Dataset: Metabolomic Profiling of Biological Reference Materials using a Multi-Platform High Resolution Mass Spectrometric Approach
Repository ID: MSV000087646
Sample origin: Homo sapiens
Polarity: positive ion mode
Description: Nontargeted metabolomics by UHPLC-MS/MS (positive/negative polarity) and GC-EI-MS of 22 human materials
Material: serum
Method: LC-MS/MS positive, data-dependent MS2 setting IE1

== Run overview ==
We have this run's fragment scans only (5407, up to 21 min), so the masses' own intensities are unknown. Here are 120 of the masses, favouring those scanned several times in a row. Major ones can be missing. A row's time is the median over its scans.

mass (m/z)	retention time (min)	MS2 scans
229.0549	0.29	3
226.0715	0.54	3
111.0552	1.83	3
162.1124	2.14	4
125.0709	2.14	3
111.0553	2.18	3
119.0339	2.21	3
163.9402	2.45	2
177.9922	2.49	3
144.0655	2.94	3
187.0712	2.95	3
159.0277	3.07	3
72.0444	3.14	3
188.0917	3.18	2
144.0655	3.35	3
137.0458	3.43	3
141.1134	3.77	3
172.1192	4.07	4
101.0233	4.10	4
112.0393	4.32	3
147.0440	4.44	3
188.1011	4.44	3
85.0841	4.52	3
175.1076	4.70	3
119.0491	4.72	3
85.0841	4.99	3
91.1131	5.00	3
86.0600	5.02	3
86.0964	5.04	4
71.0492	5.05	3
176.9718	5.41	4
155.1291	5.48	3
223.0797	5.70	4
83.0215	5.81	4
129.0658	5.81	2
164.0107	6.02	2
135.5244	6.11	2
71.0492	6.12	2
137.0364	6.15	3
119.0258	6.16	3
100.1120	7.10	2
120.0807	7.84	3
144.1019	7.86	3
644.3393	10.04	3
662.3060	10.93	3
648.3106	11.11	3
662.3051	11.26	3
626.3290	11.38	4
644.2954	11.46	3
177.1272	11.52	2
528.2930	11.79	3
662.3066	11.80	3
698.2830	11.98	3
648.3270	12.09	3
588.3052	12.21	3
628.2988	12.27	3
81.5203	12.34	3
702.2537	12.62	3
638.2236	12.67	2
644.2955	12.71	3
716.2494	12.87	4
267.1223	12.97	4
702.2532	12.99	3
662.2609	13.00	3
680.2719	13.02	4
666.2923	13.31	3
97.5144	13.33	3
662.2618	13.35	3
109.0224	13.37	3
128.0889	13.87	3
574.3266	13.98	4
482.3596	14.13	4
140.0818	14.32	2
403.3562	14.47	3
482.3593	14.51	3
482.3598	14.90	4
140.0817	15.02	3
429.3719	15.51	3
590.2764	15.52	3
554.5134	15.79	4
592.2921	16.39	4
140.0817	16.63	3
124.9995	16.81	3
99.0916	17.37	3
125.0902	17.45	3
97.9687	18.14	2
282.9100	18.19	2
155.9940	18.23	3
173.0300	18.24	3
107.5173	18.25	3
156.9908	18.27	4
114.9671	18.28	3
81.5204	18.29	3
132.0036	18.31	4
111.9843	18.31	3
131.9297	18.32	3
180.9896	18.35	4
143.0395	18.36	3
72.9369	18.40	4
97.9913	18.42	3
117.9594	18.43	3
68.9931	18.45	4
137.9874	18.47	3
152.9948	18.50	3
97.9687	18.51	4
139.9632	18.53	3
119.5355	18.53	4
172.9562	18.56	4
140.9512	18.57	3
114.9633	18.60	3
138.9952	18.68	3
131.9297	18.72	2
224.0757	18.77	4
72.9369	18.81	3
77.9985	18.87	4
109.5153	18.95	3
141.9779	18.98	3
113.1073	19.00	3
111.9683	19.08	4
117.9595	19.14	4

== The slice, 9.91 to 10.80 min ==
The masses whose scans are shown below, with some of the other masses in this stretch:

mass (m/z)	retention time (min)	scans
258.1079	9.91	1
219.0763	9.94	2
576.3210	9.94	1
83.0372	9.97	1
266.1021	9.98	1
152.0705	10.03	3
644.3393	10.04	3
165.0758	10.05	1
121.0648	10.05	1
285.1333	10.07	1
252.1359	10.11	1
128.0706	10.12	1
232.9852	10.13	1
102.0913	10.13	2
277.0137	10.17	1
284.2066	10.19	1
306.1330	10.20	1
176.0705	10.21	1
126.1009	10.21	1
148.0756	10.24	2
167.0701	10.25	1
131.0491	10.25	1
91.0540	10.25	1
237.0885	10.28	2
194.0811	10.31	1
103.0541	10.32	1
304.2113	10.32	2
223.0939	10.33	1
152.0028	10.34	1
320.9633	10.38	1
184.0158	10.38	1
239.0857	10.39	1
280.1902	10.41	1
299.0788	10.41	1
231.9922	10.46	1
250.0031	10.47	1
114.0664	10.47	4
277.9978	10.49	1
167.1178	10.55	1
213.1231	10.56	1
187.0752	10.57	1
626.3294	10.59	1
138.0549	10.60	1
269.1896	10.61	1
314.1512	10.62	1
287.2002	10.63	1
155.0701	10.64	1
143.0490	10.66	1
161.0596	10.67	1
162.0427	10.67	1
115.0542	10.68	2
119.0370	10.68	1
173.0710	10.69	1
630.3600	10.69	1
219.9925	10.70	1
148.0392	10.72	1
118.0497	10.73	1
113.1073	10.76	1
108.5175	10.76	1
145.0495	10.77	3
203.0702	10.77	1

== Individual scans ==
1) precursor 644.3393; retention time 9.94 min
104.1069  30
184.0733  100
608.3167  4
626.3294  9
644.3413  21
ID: Level 4: C39H47FNO6+.
Peak formulas, by exact mass:
  104.1069 C5H14NO+
  608.3167 C39H43FNO4+
  626.3294 C39H45FNO5+
  644.3413 C39H47FNO6+ (precursor)

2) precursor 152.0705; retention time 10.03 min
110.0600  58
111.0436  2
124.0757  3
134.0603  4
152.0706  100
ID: Ion formula C8H10NO2+; adduct and structure open.
Peak formulas, by exact mass:
  110.0600 C6H8NO+
  111.0436 C6H7O2+
  124.0757 C7H10NO+
  134.0603 C8H8NO+
  152.0706 C8H10NO2+ (precursor)

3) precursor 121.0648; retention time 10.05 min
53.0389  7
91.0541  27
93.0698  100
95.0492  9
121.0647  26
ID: Ion formula C8H9O+; adduct and structure open.
Peak formulas, by exact mass:
  53.0389 C4H5+
  91.0541 C7H7+
  93.0698 C7H9+
  95.0492 C6H7O+
  121.0647 C8H9O+ (precursor)

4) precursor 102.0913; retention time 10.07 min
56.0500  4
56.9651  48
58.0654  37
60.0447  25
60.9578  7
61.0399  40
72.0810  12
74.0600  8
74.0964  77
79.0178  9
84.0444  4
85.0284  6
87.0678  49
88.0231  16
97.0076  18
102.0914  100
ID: Ion formula C5H12NO+; adduct and structure open.
Peak formulas, by exact mass:
  56.0500 C3H6N+
  58.0654 C3H8N+
  60.0447 C2H6NO+
  72.0810 C4H10N+
  74.0600 C3H8NO+
  74.0964 C4H12N+
  102.0914 C5H12NO+ (precursor)

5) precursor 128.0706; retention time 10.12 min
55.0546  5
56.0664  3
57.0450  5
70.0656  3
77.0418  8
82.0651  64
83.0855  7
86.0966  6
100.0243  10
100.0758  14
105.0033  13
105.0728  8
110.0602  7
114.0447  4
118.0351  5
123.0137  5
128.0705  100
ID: Ion formula C6H10NO2+; adduct and structure open. Class: Carboxylic acids and derivatives.
Peak formulas, by exact mass:
  55.0546 C4H7+
  70.0656 C4H8N+
  82.0651 C5H8N+
  100.0758 C5H10NO+
  110.0602 C6H8NO+
  128.0705 C6H10NO2+ (precursor)

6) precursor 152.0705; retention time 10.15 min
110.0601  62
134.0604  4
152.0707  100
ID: C8H10NO2+; most likely C8H9NO2 as [M+H]+. No structure assigned.
Ranked candidates for C8H9NO2 [M+H]+:
  0.34 Acetaminophen, CC(=O)Nc1ccc(O)cc1
  0.66 not listed
Peak formulas, by exact mass:
  110.0601 C6H8NO+
  134.0604 C8H8NO+
  152.0707 C8H10NO2+ (precursor)

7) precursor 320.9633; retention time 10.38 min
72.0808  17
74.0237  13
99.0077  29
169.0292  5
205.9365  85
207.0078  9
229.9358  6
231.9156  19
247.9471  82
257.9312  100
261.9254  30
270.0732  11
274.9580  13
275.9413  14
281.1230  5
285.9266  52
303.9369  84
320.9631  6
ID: C10H11BrClN2O3+; most likely C10H10BrClN2O3 as [M+H]+. No structure assigned.
Peak formulas, by exact mass:
  72.0808 C4H10N+
  74.0237 C2H4NO2+
  99.0077 C4H3O3+
  205.9365 C6H6BrClN+
  229.9358 C8H6BrClN+
  231.9156 C7H4BrClNO+
  247.9471 C8H8BrClNO+
  257.9312 C9H6BrClNO+
  274.9580 C9H9BrClN2O+
  275.9413 C9H8BrClNO2+
  285.9266 C10H6BrClNO2+
  303.9369 C10H8BrClNO3+
  320.9631 C10H11BrClN2O3+ (precursor)

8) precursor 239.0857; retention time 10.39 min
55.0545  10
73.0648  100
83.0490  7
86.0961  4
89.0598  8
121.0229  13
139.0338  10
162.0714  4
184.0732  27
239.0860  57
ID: Small ions: 83.0490 C5H7O+, 73.0648 C4H9O+, 55.0545 C4H7+. No formula scored well. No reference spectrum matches.

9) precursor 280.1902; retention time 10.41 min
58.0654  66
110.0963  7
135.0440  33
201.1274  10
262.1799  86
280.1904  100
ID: [M+H]+, C16H25NO3, COc1cccc(C2(O)CCCCC2C[N+](C)(C)[O-])c1, Tramadol N-Oxide [level 2].
Peak formulas, by exact mass:
  58.0654 C3H8N+ dimethyliminium
  110.0963 C7H12N+
  135.0440 C8H7O2+
  201.1274 C14H17O+
  262.1799 C16H24NO2+
  280.1904 C16H26NO3+ (precursor)

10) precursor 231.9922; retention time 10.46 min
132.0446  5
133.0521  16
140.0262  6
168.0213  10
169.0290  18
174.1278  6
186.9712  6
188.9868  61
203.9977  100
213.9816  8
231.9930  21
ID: Ion formula C9H8Cl2NO2+; adduct and structure open.
Peak formulas, by exact mass:
  132.0446 C8H6NO+
  133.0521 C8H7NO+•
  140.0262 C7H7ClN+
  168.0213 C8H7ClNO+
  169.0290 C8H8ClNO+•
  186.9712 C8H5Cl2O+
  188.9868 C8H7Cl2O+
  203.9977 C8H8Cl2NO+
  213.9816 C9H6Cl2NO+
  231.9930 C9H8Cl2NO2+ (precursor)

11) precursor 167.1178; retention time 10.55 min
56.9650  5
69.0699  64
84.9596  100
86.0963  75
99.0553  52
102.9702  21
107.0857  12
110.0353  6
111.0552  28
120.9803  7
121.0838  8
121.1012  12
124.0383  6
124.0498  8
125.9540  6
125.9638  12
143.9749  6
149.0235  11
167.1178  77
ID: Ion formula C9H15N2O+; adduct and structure open.
Peak formulas, by exact mass:
  69.0699 C5H9+
  86.0963 C5H12N+
  99.0553 C4H7N2O+
  107.0857 C8H11+
  111.0552 C5H7N2O+
  167.1178 C9H15N2O+ (precursor)

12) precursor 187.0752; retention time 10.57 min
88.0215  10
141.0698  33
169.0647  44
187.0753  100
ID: C12H11O2+; most likely C12H10O2 as [M+H]+. No structure assigned.
Ranked candidates for C12H10O2 [M+H]+:
  0.22 biphenyl-2,3-diol, Oc1cccc(-c2ccccc2)c1O
  0.08 [1,1'-Biphenyl]-3,4-diol, Oc1ccc(-c2ccccc2)cc1O
  0.05 1-(1-hydroxynaphthalen-2-yl)ethanone, CC(=O)c1ccc2ccccc2c1O
  0.04 2,2'-Biphenol, Oc1ccccc1-c1ccccc1O
  0.61 not listed
Peak formulas, by exact mass:
  141.0698 C11H9+
  169.0647 C12H9O+
  187.0753 C12H11O2+ (precursor)

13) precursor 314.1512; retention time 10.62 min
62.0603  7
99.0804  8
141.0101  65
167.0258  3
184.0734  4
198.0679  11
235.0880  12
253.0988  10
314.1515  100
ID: C16H25ClNO3+; most likely C16H24ClNO3 as [M+H]+. No structure assigned.
Ranked candidates for C16H24ClNO3 [M+H]+:
  0.23 C[N+](C)([O-])CC(c1ccc(O)c(Cl)c1)C1(O)CCCCC1 (in silico)
  0.77 not listed
Peak formulas, by exact mass:
  62.0603 C2H8NO+
  99.0804 C6H11O+
  141.0101 C7H6ClO+
  167.0258 C9H8ClO+
  198.0679 C10H13ClNO+
  235.0880 C14H16ClO+
  253.0988 C14H18ClO2+
  314.1515 C16H25ClNO3+ (precursor)

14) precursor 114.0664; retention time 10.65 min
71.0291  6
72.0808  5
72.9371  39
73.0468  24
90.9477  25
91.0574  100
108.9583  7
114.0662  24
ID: Tentative composition C4H8N3O+. The call may need more than this one scan. Some main peaks are unassigned, so the spectrum may be mixed.

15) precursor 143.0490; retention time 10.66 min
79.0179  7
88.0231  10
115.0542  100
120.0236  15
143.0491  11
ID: Ion formula C10H7O+; adduct and structure open.
Peak formulas, by exact mass:
  79.0179 C5H3O+
  115.0542 C9H7+
  143.0491 C10H7O+ (precursor)

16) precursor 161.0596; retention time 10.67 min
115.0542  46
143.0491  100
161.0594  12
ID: C10H9O2+; most likely C10H8O2 as [M+H]+. No structure assigned.
Peak formulas, by exact mass:
  115.0542 C9H7+
  143.0491 C10H7O+
  161.0594 C10H9O2+ (precursor)

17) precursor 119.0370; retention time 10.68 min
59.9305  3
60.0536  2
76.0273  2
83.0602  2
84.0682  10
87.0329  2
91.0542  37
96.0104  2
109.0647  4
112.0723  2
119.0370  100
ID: Tentative composition C4H8ClN2+.

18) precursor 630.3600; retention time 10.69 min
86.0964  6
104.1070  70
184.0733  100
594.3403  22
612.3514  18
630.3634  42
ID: Precursor loses H2O to 612.3514, 2 H2O to 594.3403. Formula candidates: C28H57NO12P+, score 0.67; C33H53NNaO9+, score 0.26. Top candidate: [M+H]+ of C28H56NO12P. If C28H57NO12P+: peaks explained: 612.3514 C28H55NO11P+, 594.3403 C28H53NO10P+, 184.0733 C5H15NO4P+, 104.1070 C5H14NO+, 86.0964 C5H12N+. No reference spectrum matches.

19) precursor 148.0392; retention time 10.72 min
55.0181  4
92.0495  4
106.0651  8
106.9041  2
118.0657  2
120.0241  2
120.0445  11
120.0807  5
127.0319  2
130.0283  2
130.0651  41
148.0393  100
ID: Ion formula C8H6NO2+; adduct and structure open.

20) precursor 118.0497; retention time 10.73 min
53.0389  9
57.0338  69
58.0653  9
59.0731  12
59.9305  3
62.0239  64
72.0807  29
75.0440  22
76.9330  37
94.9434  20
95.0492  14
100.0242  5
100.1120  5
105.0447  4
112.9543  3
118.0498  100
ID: C4H8NO3+; most likely C4H7NO3 as [M+H]+. No structure assigned.
Peak formulas, by exact mass:
  57.0338 C3H5O+
  62.0239 CH4NO2+
  75.0440 C3H7O2+
  118.0498 C4H8NO3+ (precursor)

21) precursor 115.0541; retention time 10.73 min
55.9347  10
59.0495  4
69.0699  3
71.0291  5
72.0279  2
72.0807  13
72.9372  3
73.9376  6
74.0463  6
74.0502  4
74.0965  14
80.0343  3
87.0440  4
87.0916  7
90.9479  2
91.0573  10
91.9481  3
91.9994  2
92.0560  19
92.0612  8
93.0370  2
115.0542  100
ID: Ion formula C9H7+; adduct and structure open. May be an in-source fragment.

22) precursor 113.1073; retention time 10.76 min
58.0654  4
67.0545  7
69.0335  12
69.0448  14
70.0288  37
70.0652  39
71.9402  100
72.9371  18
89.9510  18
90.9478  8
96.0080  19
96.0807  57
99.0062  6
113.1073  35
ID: Tentative composition C6H13N2+.

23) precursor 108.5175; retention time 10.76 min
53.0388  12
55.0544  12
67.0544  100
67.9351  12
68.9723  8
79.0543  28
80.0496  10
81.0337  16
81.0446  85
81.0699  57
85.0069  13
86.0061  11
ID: No formula scored well. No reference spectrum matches.

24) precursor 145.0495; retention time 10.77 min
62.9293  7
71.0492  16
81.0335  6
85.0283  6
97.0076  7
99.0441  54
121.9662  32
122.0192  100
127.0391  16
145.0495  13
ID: Ion formula C6H9O4+; adduct and structure open. May be an in-source fragment. Some main peaks are unassigned, so the spectrum may be mixed.

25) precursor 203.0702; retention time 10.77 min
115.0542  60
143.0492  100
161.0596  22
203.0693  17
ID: Ion formula C12H11O3+; adduct and structure open.
Peak formulas, by exact mass:
  115.0542 C9H7+
  143.0492 C10H7O+
  161.0596 C10H9O2+
  203.0693 C12H11O3+ (precursor)

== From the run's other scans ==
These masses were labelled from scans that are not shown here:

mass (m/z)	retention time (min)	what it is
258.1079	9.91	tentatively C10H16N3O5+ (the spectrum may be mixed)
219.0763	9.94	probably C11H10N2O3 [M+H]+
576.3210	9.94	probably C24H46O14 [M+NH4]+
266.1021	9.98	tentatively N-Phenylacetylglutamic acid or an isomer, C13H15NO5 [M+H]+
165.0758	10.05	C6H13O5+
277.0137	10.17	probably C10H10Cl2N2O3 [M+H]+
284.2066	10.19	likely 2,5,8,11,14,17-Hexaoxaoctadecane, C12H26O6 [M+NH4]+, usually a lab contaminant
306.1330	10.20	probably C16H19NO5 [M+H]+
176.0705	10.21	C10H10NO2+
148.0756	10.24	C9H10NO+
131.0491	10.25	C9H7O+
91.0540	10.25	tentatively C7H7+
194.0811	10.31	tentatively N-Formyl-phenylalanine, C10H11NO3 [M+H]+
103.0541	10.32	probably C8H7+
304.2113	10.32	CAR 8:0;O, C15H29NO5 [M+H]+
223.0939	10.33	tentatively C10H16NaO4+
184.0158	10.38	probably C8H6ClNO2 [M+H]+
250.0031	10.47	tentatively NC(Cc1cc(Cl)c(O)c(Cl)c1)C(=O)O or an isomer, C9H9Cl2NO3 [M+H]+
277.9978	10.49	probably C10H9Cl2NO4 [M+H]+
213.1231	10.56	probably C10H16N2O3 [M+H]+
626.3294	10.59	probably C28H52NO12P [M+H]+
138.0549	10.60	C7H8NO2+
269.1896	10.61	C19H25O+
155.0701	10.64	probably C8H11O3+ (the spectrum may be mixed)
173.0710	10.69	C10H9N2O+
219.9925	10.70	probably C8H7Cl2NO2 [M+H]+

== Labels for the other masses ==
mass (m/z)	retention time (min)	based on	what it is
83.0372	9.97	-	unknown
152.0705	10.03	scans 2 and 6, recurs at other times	probably C8H9NO2 [M+H]+ (perhaps background, or a peak's tail)
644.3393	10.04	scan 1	C39H47FNO6+
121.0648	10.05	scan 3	C8H9O+
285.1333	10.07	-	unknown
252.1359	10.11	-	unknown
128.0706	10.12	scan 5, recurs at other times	C6H10NO2+ (perhaps background, or a peak's tail)
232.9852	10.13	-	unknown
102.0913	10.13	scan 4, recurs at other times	C5H12NO+ (perhaps background, or a peak's tail)
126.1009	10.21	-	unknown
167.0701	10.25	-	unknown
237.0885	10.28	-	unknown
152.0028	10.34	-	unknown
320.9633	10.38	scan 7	probably C10H10BrClN2O3 [M+H]+
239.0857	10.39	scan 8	unknown
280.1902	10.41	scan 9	putatively Tramadol N-Oxide, C16H25NO3 [M+H]+
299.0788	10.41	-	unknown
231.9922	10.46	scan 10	C9H8Cl2NO2+
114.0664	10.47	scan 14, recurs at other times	tentatively C4H8N3O+ (the spectrum may be mixed) (perhaps background, or a peak's tail)
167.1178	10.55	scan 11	C9H15N2O+
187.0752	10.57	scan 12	probably C12H10O2 [M+H]+
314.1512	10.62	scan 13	probably C16H24ClNO3 [M+H]+
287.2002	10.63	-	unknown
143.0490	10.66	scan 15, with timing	probably [M+H-H2O]+ of the molecule that gives 161.0596 (C10H8O2)
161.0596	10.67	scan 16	probably C10H8O2 [M+H]+
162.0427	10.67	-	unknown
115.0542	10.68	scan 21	probably C9H7+
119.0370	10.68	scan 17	tentatively C4H8ClN2+
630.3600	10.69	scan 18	unknown
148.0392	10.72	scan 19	probably C8H6NO2+
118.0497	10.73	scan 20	probably C4H7NO3 [M+H]+
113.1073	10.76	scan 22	tentatively C6H13N2+
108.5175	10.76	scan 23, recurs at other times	unknown (perhaps background, or a peak's tail)
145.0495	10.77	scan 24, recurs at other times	probably C6H9O4+ (the spectrum may be mixed) (perhaps background, or a peak's tail)
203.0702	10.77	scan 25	C12H11O3+

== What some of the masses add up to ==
- At 10.67 min, 2 masses probably come from one molecule, C10H8O2: 161.0596 [M+H]+ and 143.0490 [M+H-H2O]+.